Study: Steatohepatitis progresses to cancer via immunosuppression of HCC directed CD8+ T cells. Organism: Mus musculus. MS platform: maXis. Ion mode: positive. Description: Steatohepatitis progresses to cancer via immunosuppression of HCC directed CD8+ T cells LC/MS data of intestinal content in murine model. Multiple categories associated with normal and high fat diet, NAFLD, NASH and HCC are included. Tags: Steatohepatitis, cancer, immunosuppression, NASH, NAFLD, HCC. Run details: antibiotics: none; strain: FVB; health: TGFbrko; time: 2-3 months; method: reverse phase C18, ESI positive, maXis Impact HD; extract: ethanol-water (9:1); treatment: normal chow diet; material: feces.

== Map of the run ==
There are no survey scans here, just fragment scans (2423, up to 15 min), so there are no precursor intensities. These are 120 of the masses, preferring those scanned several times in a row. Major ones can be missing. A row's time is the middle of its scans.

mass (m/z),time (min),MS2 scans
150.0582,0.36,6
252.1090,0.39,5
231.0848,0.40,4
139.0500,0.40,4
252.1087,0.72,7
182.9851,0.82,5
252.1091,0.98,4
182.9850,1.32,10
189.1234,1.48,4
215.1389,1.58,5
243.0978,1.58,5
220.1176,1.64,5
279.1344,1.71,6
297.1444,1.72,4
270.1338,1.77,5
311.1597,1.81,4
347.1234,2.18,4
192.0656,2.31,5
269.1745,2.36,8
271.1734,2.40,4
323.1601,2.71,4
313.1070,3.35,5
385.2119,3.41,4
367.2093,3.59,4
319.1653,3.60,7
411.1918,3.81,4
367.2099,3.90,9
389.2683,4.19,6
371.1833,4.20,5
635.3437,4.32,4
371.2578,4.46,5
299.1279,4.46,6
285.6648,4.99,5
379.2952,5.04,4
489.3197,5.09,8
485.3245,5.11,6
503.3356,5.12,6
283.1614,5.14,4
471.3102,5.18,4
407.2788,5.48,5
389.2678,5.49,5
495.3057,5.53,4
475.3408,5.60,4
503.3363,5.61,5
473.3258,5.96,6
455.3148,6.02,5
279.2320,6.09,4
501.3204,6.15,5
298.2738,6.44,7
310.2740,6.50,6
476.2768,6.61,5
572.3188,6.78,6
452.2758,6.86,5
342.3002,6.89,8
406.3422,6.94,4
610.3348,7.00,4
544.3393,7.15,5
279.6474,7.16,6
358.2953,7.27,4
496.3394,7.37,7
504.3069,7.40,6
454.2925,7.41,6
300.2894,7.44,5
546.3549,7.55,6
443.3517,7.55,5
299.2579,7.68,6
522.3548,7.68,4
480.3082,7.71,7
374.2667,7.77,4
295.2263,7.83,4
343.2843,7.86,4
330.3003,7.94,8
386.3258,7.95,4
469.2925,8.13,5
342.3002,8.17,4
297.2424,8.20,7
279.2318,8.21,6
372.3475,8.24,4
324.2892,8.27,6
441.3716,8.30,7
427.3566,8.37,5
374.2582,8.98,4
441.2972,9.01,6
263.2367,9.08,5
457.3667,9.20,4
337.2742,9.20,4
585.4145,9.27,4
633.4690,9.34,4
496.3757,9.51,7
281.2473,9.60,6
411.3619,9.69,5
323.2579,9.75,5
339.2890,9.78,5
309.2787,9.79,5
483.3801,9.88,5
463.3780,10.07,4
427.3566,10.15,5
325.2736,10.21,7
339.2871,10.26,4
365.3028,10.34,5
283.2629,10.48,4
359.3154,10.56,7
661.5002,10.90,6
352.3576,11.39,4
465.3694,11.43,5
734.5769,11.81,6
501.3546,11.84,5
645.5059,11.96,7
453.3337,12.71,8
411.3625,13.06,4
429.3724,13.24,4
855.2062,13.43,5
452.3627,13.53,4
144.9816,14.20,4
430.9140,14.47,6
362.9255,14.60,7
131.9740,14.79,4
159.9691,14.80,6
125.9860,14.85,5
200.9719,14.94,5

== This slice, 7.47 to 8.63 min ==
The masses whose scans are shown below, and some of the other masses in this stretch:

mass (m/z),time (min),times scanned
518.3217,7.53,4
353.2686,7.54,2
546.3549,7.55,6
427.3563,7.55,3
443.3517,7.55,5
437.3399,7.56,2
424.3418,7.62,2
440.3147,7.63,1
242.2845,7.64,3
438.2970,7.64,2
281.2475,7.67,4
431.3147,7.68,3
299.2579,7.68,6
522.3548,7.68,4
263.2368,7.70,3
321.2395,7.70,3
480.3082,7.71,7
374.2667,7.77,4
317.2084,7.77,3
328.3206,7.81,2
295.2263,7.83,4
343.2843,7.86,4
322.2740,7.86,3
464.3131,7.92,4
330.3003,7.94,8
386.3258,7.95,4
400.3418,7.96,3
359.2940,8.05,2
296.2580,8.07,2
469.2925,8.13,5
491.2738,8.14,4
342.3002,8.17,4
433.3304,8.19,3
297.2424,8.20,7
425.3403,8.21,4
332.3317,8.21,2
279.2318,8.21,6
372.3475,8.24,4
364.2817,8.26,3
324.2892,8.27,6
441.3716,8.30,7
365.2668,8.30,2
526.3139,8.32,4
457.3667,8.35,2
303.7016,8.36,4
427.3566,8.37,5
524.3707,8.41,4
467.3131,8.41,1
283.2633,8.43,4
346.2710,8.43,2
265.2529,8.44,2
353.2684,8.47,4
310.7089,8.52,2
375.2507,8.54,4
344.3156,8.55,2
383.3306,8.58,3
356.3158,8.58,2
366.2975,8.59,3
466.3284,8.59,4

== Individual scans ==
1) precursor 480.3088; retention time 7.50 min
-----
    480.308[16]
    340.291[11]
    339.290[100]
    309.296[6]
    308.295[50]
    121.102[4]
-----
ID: lysophosphatidylethanolamine; LPE 18:1; C23H46NO7P; [M+H]+.
Peak formulas, by exact mass:
- 308.295 C20H38NO+
- 339.290 C21H39O3+
- 480.308 precursor

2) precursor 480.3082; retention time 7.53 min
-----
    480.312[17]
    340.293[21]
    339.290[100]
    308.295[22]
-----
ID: Level 3: LPE 18:1 | C23H46NO7P | [M+H]+.
Peak formulas, by exact mass:
- 308.295 C20H38NO+
- 339.290 C21H39O3+
- 480.312 precursor

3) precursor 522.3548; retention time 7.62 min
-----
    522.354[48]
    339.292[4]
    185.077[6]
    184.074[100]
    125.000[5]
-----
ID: The ion is C26H53NO7P+. Likely class: Glycerophospholipids.
Peak formulas, by exact mass:
- 125.000 C2H6O4P+
- 184.074 C5H15NO4P+
- 522.354 precursor

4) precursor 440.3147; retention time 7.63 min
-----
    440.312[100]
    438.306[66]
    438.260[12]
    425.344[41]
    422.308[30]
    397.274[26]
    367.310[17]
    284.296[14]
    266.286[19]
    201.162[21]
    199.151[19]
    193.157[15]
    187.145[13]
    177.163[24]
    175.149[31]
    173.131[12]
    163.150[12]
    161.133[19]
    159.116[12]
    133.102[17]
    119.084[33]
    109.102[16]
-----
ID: Small ions: 161.133 C12H17+.

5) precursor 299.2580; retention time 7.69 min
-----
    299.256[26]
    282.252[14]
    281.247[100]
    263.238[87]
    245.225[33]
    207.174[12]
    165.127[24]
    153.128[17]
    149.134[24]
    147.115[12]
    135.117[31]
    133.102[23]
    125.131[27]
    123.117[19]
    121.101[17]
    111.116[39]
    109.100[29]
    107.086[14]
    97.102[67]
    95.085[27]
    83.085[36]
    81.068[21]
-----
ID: The ion is C18H35O3+.
Peak formulas, by exact mass:
- 83.085 C6H11+
- 95.085 C7H11+
- 97.102 C7H13+
- 107.086 C8H11+
- 111.116 C8H15+
- 121.101 C9H13+
- 123.117 C9H15+
- 125.131 C9H17+
- 133.102 C10H13+
- 135.117 C10H15+
- 245.225 C18H29+ (loss of 3 H2O)
- 263.238 C18H31O+ (loss of 2 H2O)
- 281.247 C18H33O2+ (loss of H2O)
- 299.256 precursor

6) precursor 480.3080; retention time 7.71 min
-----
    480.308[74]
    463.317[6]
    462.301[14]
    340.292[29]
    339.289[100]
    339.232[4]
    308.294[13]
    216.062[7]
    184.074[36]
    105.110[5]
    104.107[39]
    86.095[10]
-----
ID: The ion is C23H47NO7P+.
Peak formulas, by exact mass:
- 86.095 C5H12N+
- 104.107 C5H14NO+
- 184.074 C5H15NO4P+
- 308.294 C20H38NO+
- 339.289 C21H39O3+
- 480.308 precursor

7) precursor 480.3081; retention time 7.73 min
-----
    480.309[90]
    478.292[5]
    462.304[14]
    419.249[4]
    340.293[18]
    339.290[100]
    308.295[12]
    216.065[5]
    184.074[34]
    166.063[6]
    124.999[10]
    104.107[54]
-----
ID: The ion is C23H47NO7P+. Likely class: Glycerophospholipids.
Peak formulas, by exact mass:
- 104.107 C5H14NO+
- 124.999 C2H6O4P+
- 166.063 C5H13NO3P+
- 184.074 C5H15NO4P+
- 308.295 C20H38NO+
- 339.290 C21H39O3+
- 480.309 precursor

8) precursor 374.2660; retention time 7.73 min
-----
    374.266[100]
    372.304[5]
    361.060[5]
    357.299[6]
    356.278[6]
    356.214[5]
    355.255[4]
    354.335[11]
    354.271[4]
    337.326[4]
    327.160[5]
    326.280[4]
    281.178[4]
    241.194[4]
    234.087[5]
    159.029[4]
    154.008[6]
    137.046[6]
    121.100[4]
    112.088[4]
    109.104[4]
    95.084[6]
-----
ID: The ion is C21H37NNaO3+. This ion alone may not settle the call.

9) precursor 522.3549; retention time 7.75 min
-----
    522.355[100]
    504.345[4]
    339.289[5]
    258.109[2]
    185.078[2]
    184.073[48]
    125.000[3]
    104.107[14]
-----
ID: [M+H]+ of LPC 18:1, C26H52NO7P (rule-based lipid annotation).
Peak formulas, by exact mass:
- 104.107 C5H14NO+
- 125.000 C2H6O4P+
- 184.073 C5H15NO4P+
- 258.109 C8H21NO6P+
- 339.289 C21H39O3+
- 504.345 C26H51NO6P+ (loss of H2O)
- 522.355 precursor

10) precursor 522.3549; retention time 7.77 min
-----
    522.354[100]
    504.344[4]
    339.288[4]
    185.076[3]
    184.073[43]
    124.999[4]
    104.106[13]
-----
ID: Lipid: LPC 18:1 (C26H52NO7P, [M+H]+). The chain is known only by its carbons and double bonds.
Peak formulas, by exact mass:
- 104.106 C5H14NO+
- 124.999 C2H6O4P+
- 184.073 C5H15NO4P+
- 339.288 C21H39O3+
- 504.344 C26H51NO6P+ (loss of H2O)
- 522.354 precursor

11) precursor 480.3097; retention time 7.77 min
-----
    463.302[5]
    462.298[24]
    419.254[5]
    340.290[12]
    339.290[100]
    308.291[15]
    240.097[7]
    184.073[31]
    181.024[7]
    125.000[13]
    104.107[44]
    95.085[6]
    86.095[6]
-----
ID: The ion is C23H47NO7P+. Likely class: Glycerophospholipids.
Peak formulas, by exact mass:
- 86.095 C5H12N+
- 95.085 C7H11+
- 104.107 C5H14NO+
- 125.000 C2H6O4P+
- 184.073 C5H15NO4P+
- 339.290 C21H39O3+
- 419.254 C21H40O6P+ (loss of C2H7NO)
- 462.298 C23H45NO6P+ (loss of H2O)

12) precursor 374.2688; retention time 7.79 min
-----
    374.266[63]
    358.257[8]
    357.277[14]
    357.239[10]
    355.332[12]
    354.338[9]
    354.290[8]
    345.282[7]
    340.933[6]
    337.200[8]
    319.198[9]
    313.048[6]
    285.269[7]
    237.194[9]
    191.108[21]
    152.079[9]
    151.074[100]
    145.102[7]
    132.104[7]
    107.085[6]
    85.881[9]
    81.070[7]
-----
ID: The ion is C23H36NO3+.
Peak formulas, by exact mass:
- 81.070 C6H9+
- 107.085 C8H11+
- 151.074 C9H11O2+
- 374.266 precursor

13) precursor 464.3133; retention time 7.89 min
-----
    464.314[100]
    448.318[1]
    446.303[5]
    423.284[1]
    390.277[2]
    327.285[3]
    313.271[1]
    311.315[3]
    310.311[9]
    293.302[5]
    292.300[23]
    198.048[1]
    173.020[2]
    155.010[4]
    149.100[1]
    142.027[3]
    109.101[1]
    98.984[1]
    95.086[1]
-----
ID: C23H47NO6P+; most likely C23H46NO6P as [M+H]+. No structure assigned.
Chance of each structure for C23H46NO6P [M+H]+:
- 0.14 CCCCCC=CCC=CCCCCCCCCNCCOP(=O)(O)OCC(O)CO (in silico)
- 0.86 not listed
Peak formulas, by exact mass:
- 95.086 C7H11+
- 98.984 H4O4P+
- 109.101 C8H13+
- 155.010 C3H8O5P+
- 173.020 C3H10O6P+
- 292.300 C20H38N+
- 310.311 C20H40NO+
- 390.277 C20H41NO4P+ (loss of C3H6O2)
- 423.284 C21H44O6P+ (loss of C2H3N)
- 446.303 C23H45NO5P+ (loss of H2O)
- 464.314 precursor

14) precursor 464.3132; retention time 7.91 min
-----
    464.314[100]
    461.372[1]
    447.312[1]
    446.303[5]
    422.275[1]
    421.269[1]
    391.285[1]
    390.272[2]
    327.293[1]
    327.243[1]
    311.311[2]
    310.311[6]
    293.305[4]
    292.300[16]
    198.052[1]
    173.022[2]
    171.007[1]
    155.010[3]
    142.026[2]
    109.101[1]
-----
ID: C23H47NO6P+; most likely C23H46NO6P as [M+H]+. No structure assigned. Likely class: Glycerophospholipids.
Chance of each structure for C23H46NO6P [M+H]+:
- 0.14 CCCCCC=CCC=CCCCCCCCCNCCOP(=O)(O)OCC(O)CO (in silico)
- 0.86 not listed
Peak formulas, by exact mass:
- 109.101 C8H13+
- 142.026 C2H9NO4P+
- 155.010 C3H8O5P+
- 198.052 C5H13NO5P+
- 292.300 C20H38N+
- 310.311 C20H40NO+
- 421.269 C21H42O6P+ (loss of C2H5N)
- 446.303 C23H45NO5P+ (loss of H2O)
- 464.314 precursor

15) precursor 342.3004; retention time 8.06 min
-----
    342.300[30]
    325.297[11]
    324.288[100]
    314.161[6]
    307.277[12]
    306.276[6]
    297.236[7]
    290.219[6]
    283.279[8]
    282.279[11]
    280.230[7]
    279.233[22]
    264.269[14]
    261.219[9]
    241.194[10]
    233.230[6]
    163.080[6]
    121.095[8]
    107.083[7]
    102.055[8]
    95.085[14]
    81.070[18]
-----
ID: The ion is C20H40NO3+.
Peak formulas, by exact mass:
- 81.070 C6H9+
- 95.085 C7H11+
- 102.055 C4H8NO2+
- 264.269 C18H34N+ (loss of C2H6O3)
- 282.279 C18H36NO+ (loss of C2H4O2)
- 324.288 C20H38NO2+ (loss of H2O)

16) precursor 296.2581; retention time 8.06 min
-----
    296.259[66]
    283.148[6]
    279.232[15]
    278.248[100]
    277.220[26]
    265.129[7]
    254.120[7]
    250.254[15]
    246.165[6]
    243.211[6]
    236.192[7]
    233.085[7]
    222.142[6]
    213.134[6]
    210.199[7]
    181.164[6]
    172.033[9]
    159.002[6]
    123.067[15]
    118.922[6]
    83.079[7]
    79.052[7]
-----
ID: The ion is C18H34NO2+.
Peak formulas, by exact mass:
- 123.067 C7H9NO+•
- 243.211 C18H27+ (loss of 2 H2O + NH3)
- 278.248 C18H32NO+ (loss of H2O)
- 279.232 C18H31O2+ (loss of NH3)
- 296.259 precursor

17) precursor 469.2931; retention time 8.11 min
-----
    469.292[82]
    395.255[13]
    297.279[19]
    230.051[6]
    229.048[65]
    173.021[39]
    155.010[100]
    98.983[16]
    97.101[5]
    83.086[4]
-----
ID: [M+H]+ of LPG O-16:1, C22H45O8P.
Peak formulas, by exact mass:
- 83.086 C6H11+
- 97.101 C7H13+
- 98.983 H4O4P+
- 155.010 C3H8O5P+
- 173.021 C3H10O6P+
- 229.048 C6H14O7P+
- 297.279 C19H37O2+
- 395.255 C19H40O6P+ (loss of C3H6O2)
- 469.292 precursor

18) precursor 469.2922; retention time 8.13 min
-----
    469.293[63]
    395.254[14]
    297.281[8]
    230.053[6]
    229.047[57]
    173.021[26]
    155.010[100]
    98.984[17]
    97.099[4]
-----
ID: [M+H]+ of LPG O-16:1, C22H45O8P.
Peak formulas, by exact mass:
- 98.984 H4O4P+
- 155.010 C3H8O5P+
- 173.021 C3H10O6P+
- 229.047 C6H14O7P+
- 395.254 C19H40O6P+ (loss of C3H6O2)
- 469.293 precursor

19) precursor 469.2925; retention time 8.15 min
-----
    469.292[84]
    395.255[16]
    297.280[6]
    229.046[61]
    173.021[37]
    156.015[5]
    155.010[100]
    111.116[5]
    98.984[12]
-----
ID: [M+H]+ of LPG O-16:1, C22H45O8P.
Peak formulas, by exact mass:
- 98.984 H4O4P+
- 111.116 C8H15+
- 155.010 C3H8O5P+
- 173.021 C3H10O6P+
- 229.046 C6H14O7P+
- 297.280 C19H37O2+
- 395.255 C19H40O6P+ (loss of C3H6O2)
- 469.292 precursor

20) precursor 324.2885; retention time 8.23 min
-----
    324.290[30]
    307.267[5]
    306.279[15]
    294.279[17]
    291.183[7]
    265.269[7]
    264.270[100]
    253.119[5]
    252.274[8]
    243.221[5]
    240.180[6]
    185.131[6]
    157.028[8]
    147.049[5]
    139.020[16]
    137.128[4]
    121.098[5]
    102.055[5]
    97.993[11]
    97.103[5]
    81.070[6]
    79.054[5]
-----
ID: Ion formula probably C20H38NO2+.

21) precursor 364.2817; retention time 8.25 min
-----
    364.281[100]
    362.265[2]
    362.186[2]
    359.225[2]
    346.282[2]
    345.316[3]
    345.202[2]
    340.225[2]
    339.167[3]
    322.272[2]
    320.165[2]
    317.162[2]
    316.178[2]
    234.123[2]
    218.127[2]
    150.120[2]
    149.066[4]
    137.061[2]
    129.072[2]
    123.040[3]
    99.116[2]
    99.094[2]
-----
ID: The ion is C20H39NNaO3+. This ion alone may not settle the call.

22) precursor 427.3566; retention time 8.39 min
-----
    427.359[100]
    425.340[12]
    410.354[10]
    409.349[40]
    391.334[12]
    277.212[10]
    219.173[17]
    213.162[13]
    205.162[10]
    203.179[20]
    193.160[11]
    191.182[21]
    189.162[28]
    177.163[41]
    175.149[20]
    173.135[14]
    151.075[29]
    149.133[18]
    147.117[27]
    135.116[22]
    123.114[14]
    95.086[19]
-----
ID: C29H47O2+; most likely C29H46O2 as [M+H]+. No structure assigned.

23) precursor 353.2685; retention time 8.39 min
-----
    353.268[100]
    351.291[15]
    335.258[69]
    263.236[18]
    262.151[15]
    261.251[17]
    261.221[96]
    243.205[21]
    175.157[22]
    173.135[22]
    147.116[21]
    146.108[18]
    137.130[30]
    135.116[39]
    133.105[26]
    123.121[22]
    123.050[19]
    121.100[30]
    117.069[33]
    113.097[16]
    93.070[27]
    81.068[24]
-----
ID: Likely the lipid MG 18:3 (C21H36O4, [M+H]+).

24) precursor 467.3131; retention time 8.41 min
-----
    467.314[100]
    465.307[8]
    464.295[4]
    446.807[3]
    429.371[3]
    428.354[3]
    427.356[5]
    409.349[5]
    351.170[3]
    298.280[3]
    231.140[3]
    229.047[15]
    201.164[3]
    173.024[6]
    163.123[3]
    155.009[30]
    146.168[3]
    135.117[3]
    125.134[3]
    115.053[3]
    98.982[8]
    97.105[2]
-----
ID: A weak lead: LPA 20:0, C23H47O7P, [M+H]+.

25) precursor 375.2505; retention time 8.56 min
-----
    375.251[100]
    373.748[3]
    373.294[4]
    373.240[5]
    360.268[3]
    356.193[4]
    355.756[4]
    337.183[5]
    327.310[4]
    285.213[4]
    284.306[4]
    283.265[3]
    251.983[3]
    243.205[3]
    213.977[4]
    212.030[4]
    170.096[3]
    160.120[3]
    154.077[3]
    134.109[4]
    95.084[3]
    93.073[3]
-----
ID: Comes out with scan 23, and together they fit one molecule, C21H36O4, as [M+H]+ there and [M+Na]+ here. The ion is then C21H36NaO4+.

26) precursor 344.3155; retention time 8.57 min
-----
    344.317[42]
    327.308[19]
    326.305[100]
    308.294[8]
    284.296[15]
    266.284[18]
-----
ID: Likely the lipid Cer 20:0;O2 (C20H41NO3, [M+H]+).
Peak formulas, by exact mass:
- 266.284 C18H36N+ (loss of C2H6O3)
- 308.294 C20H38NO+ (loss of 2 H2O)
- 326.305 C20H40NO2+ (loss of H2O)
- 344.317 precursor

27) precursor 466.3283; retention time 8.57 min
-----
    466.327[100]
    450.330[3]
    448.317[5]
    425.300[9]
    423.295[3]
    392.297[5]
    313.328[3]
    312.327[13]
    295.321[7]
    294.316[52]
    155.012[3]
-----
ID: A weak lead: LPE O-18:1, C23H48NO6P, [M+H]+. This scan alone may not settle the call.
Peak formulas, by exact mass:
- 294.316 C20H40N+
- 425.300 C21H46O6P+ (loss of C2H3N)
- 448.317 C23H47NO5P+ (loss of H2O)
- 466.327 precursor

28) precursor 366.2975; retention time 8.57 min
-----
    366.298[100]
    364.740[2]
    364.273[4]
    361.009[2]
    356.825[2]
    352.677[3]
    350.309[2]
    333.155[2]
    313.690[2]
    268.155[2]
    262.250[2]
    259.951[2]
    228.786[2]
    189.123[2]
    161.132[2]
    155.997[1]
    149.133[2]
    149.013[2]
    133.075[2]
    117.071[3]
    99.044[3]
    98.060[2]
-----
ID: Appears at about the same time as scan 26, and together they fit one molecule, C20H41NO3, as [M+H]+ there and [M+Na]+ here. So this ion is probably C20H41NNaO3+.

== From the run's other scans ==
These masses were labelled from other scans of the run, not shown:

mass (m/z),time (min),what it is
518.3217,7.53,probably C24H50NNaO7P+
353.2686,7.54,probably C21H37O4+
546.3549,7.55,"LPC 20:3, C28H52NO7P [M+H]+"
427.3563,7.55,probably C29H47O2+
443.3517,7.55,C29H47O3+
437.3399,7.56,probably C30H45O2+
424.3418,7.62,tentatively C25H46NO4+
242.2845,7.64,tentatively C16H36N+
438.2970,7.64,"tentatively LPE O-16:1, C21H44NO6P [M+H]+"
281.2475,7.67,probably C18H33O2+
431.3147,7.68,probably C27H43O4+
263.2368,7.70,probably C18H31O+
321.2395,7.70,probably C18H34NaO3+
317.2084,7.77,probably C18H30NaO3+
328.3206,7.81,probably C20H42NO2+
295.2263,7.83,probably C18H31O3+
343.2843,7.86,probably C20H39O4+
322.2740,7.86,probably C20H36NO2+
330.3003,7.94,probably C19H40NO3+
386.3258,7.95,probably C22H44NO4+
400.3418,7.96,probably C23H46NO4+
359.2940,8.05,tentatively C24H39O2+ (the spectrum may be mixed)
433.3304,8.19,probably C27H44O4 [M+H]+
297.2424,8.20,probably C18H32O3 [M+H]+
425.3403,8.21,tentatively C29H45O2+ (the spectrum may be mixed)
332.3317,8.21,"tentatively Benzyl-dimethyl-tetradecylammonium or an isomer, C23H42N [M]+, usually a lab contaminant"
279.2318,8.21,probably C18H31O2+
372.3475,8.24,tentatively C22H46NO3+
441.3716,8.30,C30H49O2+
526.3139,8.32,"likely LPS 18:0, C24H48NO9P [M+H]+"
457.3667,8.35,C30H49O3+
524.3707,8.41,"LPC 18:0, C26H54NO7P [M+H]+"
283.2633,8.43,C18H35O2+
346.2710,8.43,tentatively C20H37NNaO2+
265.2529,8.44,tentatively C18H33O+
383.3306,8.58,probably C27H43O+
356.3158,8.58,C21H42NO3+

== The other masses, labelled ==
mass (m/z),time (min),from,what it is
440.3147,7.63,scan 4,unlabelled
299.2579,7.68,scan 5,C18H35O3+
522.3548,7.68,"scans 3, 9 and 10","LPC 18:1, C26H52NO7P [M+H]+"
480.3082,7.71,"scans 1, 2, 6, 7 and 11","LPE 18:1, C23H46NO7P [M+H]+"
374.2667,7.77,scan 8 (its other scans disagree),probably C21H37NNaO3+
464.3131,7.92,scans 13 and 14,probably C23H46NO6P [M+H]+
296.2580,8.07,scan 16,C18H34NO2+
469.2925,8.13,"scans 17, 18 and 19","LPG O-16:1, C22H45O8P [M+H]+"
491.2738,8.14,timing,probably [M+Na]+ of the molecule that gives 469.2925 (LPG O-16:1)
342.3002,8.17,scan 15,C20H40NO3+
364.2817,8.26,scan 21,probably C20H39NNaO3+
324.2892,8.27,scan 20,tentatively C20H38NO2+
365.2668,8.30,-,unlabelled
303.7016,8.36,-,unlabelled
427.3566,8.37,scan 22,probably C29H46O2 [M+H]+
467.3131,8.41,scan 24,"tentatively LPA 20:0, C23H47O7P [M+H]+"
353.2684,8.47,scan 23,"likely MG 18:3, C21H36O4 [M+H]+"
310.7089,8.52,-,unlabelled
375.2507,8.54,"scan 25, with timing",probably [M+Na]+ of the molecule that gives 353.2684 (likely MG 18:3)
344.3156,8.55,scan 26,"likely Cer 20:0;O2, C20H41NO3 [M+H]+"
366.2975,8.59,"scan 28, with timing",probably [M+Na]+ of the molecule that gives 344.3156 (likely Cer 20:0;O2)
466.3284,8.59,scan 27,"tentatively LPE O-18:1, C23H48NO6P [M+H]+"

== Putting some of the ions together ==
- At 8.13 min, 2 masses probably come from one molecule, LPG O-16:1 (C22H45O8P): 469.2925 [M+H]+ and 491.2738 [M+Na]+.
- At 8.47 min, 2 masses probably come from one molecule, likely MG 18:3 (C21H36O4): 353.2684 [M+H]+ and 375.2507 [M+Na]+.
- At 8.55 min, 2 masses probably come from one molecule, likely Cer 20:0;O2 (C20H41NO3): 344.3156 [M+H]+ and 366.2975 [M+Na]+.